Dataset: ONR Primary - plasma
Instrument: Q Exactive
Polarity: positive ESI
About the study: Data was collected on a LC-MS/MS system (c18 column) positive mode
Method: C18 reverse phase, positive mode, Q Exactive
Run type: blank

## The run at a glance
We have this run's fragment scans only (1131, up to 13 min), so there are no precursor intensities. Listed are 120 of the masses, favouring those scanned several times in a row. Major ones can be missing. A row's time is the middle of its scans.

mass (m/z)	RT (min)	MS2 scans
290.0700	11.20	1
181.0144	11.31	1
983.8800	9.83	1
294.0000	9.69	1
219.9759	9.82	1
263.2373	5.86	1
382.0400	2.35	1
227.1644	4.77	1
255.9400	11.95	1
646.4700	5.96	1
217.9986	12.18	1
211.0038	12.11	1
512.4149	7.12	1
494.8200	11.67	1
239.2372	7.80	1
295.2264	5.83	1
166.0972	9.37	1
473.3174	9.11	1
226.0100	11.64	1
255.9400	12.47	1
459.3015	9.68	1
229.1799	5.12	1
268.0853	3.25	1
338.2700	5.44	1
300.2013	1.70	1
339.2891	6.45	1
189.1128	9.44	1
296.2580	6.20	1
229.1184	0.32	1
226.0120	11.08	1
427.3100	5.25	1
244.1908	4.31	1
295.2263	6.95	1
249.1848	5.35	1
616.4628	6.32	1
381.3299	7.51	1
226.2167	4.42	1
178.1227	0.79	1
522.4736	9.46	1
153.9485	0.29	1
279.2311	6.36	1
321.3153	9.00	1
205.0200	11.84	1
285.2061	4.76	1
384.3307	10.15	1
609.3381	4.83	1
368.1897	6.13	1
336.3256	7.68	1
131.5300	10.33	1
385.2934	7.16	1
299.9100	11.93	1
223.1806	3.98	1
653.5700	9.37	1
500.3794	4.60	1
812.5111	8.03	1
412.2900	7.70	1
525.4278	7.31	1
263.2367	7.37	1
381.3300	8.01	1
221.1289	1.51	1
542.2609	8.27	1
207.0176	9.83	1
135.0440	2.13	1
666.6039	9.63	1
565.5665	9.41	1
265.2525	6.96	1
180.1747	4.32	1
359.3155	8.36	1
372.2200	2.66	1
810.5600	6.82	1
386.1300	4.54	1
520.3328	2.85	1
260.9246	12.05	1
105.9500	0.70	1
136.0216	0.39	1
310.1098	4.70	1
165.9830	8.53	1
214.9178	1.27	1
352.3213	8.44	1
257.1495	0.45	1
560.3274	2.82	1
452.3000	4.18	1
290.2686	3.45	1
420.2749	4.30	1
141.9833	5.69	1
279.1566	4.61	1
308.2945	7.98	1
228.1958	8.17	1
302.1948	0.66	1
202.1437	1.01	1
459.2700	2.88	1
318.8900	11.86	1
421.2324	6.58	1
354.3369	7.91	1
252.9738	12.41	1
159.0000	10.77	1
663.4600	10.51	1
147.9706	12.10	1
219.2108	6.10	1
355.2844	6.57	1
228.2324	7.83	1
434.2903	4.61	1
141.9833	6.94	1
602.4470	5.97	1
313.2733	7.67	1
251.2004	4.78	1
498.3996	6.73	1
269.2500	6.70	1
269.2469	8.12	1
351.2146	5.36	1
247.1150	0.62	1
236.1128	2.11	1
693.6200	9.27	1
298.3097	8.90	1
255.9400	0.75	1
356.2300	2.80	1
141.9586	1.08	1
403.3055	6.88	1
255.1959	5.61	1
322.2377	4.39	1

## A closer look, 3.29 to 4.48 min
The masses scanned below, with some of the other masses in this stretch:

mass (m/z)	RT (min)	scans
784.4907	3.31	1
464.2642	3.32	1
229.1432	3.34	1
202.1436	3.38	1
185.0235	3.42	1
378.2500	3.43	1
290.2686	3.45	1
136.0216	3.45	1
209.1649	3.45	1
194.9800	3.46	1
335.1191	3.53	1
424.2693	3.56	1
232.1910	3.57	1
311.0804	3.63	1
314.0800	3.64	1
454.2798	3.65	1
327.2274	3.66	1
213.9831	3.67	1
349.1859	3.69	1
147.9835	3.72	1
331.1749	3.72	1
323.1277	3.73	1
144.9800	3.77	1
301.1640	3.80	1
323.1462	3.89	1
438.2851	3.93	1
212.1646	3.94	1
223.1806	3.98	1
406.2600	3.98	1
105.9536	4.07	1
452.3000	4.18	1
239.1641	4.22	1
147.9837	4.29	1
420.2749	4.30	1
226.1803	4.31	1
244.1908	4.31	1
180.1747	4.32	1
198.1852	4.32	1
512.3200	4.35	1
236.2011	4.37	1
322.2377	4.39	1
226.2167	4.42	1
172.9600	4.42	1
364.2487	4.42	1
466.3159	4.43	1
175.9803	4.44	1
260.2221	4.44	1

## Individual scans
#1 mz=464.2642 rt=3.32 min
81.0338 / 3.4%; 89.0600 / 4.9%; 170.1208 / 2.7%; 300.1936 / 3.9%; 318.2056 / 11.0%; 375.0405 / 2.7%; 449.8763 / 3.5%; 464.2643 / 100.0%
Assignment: Neutral losses: C6H10O4 to 318.2056. Peaks explained: 318.2056 C19H28NO3+, 81.0338 C5H5O+. Tentative composition C25H38NO7+. (p = 0.65)

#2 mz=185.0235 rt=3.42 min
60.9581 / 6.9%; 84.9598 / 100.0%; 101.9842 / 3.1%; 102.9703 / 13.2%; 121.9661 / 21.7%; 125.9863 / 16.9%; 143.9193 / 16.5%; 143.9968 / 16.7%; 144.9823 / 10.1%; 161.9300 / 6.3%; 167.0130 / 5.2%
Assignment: Likely inorganic or metal-containing ion. (p = 0.80)

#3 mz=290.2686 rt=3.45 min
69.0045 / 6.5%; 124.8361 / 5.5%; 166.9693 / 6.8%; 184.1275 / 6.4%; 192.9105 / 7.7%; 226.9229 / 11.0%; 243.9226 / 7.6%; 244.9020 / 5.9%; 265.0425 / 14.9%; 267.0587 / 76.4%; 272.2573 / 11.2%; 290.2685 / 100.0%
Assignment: Neutral losses: H2O to 272.2573. Ion formula C16H36NO3+; adduct and structure open. A better scan would help confirm this.

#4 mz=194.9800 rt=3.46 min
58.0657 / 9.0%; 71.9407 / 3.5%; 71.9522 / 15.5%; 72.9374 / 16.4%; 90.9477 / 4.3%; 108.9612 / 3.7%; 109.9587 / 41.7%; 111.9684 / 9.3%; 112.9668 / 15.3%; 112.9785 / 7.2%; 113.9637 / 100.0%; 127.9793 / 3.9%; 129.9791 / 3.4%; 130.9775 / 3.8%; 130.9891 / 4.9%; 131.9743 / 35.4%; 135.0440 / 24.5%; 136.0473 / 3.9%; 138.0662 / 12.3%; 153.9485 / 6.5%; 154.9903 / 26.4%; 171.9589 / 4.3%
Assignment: Likely inorganic or metal-containing ion. (p = 0.80)

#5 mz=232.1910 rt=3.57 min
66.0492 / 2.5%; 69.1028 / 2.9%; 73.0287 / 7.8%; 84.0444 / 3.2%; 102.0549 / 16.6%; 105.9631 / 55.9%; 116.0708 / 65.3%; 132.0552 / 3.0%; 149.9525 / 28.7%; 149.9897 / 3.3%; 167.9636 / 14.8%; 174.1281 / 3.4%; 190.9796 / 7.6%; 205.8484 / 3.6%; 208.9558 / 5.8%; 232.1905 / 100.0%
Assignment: Tentative composition C12H26NO3+. A better scan would help confirm this.

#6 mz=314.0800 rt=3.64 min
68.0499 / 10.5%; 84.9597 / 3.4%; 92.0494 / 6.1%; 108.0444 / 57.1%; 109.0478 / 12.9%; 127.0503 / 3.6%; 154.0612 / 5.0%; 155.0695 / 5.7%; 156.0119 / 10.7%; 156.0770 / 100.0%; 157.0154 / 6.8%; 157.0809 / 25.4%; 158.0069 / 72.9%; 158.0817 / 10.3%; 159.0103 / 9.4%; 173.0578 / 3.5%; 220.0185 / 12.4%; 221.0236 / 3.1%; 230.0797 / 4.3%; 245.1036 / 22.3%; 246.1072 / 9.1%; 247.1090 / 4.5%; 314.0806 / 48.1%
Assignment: Low-mass fragments fit 156.0770 C6H10N3O2+, 108.0444 C6H6NO+, 92.0494 C6H6N+, 68.0499 C4H6N+. No formula scored well. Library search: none.

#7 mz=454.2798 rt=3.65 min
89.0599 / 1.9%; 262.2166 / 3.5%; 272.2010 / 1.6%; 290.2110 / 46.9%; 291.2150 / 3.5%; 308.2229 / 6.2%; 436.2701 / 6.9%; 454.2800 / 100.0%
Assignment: Assigned product ions: 436.2701 C24H38NO6+, 308.2229 C18H30NO3+, 290.2110 C18H28NO2+. Ion formula C24H40NO7+; adduct and structure open. (p = 0.96)

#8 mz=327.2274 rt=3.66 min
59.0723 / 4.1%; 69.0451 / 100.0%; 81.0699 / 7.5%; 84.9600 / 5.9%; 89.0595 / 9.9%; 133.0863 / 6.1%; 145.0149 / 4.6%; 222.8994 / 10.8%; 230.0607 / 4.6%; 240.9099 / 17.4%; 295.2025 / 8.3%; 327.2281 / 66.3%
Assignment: Formula candidates: C17H31N2O4+ 0.63. Assuming C17H31N2O4+: fragments: 295.2025 C16H27N2O3+, 69.0451 C3H5N2+. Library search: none.

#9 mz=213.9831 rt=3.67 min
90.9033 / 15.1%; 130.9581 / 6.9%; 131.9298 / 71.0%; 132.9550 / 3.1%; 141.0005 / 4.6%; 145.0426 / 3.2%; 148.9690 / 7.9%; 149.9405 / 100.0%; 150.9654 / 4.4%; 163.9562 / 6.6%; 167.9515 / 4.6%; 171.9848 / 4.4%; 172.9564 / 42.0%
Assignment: Likely inorganic or metal-containing ion. (p = 0.80)

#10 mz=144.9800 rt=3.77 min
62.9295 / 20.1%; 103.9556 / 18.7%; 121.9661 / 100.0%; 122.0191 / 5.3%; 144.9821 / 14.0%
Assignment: Likely inorganic or metal-containing ion. (p = 0.80)

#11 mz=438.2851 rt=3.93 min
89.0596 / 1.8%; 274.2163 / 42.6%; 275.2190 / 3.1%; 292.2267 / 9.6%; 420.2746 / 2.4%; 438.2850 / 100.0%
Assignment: Assigned product ions: 420.2746 C24H38NO5+, 292.2267 C18H30NO2+, 274.2163 C18H28NO+. Tentative composition C24H40NO6+. (p = 0.57)

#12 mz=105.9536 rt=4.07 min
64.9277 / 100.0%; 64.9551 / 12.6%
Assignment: Likely inorganic or metal-containing ion. (p = 0.80)

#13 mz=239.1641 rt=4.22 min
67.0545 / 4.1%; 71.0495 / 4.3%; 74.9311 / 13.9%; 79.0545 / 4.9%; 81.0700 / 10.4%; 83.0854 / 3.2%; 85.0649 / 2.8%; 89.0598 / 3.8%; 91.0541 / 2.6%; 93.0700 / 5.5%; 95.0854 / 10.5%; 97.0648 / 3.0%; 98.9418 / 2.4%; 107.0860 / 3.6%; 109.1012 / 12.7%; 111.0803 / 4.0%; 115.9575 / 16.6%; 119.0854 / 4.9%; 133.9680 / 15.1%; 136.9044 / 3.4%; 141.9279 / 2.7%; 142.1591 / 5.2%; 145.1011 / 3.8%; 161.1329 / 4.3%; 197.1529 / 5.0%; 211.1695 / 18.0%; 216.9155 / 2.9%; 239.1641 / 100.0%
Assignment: Peaks explained: 211.1695 C13H23O2+, 197.1529 C12H21O2+, 109.1012 C8H13+, 95.0854 C7H11+, 93.0700 C7H9+, 81.0700 C6H9+. Ion formula C14H23O3+; adduct and structure open. (p = 0.92)

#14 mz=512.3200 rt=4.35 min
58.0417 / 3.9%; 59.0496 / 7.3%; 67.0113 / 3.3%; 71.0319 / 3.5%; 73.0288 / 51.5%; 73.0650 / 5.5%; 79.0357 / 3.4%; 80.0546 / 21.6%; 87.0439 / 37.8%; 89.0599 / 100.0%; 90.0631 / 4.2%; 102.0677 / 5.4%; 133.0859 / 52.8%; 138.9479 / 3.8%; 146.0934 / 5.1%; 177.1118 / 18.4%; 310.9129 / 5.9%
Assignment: Low-mass fragments fit 133.0859 C6H13O3+, 89.0599 C4H9O2+, 87.0439 C4H7O2+, 73.0288 C3H5O2+, 59.0496 C3H7O+. Often a marker: 133.0859 (polyethylene glycol unit), 89.0599 (polyethylene glycol unit); isomers are possible. Formula candidates: C27H46NO8+ 0.21; C25H47NNaO8+ 0.12. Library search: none.

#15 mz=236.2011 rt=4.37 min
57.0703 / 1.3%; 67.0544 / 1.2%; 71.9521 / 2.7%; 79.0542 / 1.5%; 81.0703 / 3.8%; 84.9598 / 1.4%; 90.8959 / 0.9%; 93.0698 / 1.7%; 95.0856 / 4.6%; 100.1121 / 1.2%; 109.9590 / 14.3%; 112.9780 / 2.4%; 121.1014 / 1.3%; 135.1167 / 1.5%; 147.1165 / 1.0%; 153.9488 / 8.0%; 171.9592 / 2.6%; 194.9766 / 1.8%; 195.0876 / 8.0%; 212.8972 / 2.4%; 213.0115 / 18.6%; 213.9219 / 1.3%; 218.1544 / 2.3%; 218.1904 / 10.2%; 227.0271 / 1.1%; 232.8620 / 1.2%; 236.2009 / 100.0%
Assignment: Neutral losses: H2O to 218.1904. Ion formula C15H26NO+; adduct and structure open. A better scan would help confirm this.

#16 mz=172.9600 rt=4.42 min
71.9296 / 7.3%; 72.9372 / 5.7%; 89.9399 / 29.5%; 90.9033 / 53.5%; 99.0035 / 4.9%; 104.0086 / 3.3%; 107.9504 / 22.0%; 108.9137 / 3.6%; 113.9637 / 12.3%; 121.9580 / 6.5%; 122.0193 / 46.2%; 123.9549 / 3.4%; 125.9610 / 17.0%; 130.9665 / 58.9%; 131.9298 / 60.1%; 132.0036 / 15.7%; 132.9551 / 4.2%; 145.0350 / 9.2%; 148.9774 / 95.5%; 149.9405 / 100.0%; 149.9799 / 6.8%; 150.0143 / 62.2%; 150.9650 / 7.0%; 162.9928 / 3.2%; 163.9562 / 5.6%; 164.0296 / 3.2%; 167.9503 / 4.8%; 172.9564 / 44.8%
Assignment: Likely inorganic or metal-containing ion. (p = 0.80)

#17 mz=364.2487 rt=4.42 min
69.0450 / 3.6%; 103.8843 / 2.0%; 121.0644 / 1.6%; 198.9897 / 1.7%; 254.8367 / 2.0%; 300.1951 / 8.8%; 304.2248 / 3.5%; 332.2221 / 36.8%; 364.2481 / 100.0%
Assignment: Neutral losses: CH4O to 332.2221. Peaks explained: 332.2221 C20H30NO3+, 300.1951 C19H26NO2+. Ion C21H34NO4+, likely [M+H]+ of C21H33NO4; structure open. (p = 0.84)

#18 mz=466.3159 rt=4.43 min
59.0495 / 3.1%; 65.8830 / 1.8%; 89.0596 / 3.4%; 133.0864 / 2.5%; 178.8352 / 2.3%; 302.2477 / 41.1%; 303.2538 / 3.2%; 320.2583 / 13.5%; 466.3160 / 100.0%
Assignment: Neutral losses: C6H10O4 to 320.2583. Tentative composition C26H44NO6+. A better scan would help confirm this. (p = 0.85)

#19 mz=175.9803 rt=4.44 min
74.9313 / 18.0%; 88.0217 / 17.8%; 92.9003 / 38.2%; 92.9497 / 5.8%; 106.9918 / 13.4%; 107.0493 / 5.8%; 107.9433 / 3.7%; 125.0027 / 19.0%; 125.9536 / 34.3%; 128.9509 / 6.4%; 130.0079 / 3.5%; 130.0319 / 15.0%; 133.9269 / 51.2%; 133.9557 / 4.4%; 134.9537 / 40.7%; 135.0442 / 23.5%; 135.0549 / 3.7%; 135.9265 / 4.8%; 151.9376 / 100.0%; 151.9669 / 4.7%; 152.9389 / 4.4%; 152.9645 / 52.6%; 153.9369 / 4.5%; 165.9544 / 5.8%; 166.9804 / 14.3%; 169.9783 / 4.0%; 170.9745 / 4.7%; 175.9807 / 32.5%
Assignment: Likely inorganic or metal-containing ion. (p = 0.80)

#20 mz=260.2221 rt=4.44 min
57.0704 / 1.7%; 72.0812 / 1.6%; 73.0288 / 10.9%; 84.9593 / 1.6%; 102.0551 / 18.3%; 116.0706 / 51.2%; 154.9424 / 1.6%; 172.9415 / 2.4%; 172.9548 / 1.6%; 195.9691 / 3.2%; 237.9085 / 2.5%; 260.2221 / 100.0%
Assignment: Assigned ions: 116.0706 C5H10NO2+, 102.0551 C4H8NO2+, 73.0288 C3H5O2+. Ion C14H30NO3+, likely [M+H]+ of C14H29NO3; structure open. (p = 0.87)

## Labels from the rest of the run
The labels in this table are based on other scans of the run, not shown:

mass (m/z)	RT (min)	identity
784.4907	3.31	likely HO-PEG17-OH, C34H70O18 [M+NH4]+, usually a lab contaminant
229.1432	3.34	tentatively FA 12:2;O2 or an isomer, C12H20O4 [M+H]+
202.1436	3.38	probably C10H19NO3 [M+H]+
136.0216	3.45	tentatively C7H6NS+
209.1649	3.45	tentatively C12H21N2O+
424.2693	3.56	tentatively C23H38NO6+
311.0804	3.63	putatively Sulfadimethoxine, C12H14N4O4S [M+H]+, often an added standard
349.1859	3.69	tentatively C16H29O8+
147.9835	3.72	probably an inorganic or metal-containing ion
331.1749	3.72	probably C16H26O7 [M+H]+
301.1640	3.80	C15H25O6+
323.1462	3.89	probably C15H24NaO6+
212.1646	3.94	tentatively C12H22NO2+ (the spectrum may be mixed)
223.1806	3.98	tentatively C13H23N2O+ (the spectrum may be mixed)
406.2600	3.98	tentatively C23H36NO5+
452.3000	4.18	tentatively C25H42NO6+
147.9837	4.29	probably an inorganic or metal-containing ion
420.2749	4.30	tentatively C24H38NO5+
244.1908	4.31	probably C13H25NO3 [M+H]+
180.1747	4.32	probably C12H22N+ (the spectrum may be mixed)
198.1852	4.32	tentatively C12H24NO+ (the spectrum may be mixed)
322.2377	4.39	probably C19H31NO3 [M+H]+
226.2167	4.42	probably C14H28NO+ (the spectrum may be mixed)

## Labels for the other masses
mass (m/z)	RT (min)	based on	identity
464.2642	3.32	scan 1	tentatively C25H38NO7+
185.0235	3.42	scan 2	probably an inorganic or metal-containing ion
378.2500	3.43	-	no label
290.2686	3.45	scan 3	probably C16H36NO3+
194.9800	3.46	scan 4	probably an inorganic or metal-containing ion
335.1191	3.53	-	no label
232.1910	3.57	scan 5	tentatively C12H26NO3+
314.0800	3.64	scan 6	no label
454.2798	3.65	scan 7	C24H40NO7+
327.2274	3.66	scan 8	no label
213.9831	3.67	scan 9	probably an inorganic or metal-containing ion
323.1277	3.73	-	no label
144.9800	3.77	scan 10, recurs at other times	probably an inorganic or metal-containing ion (perhaps background, or a peak's tail)
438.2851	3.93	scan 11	tentatively C24H40NO6+
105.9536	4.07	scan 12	probably an inorganic or metal-containing ion
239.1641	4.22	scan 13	C14H23O3+
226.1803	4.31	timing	probably [M+H-H2O]+ of the molecule that gives 244.1908 (C13H25NO3)
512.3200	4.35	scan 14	no label
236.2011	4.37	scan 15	probably C15H26NO+
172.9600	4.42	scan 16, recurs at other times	probably an inorganic or metal-containing ion (perhaps background, or a peak's tail)
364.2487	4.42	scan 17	probably C21H33NO4 [M+H]+
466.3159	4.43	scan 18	tentatively C26H44NO6+
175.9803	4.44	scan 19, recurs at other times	probably an inorganic or metal-containing ion (perhaps background, or a peak's tail)
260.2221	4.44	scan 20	probably C14H29NO3 [M+H]+

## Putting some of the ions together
- At 4.31 min, 2 masses probably come from one molecule, C13H25NO3: 244.1908 [M+H]+ and 226.1803 [M+H-H2O]+.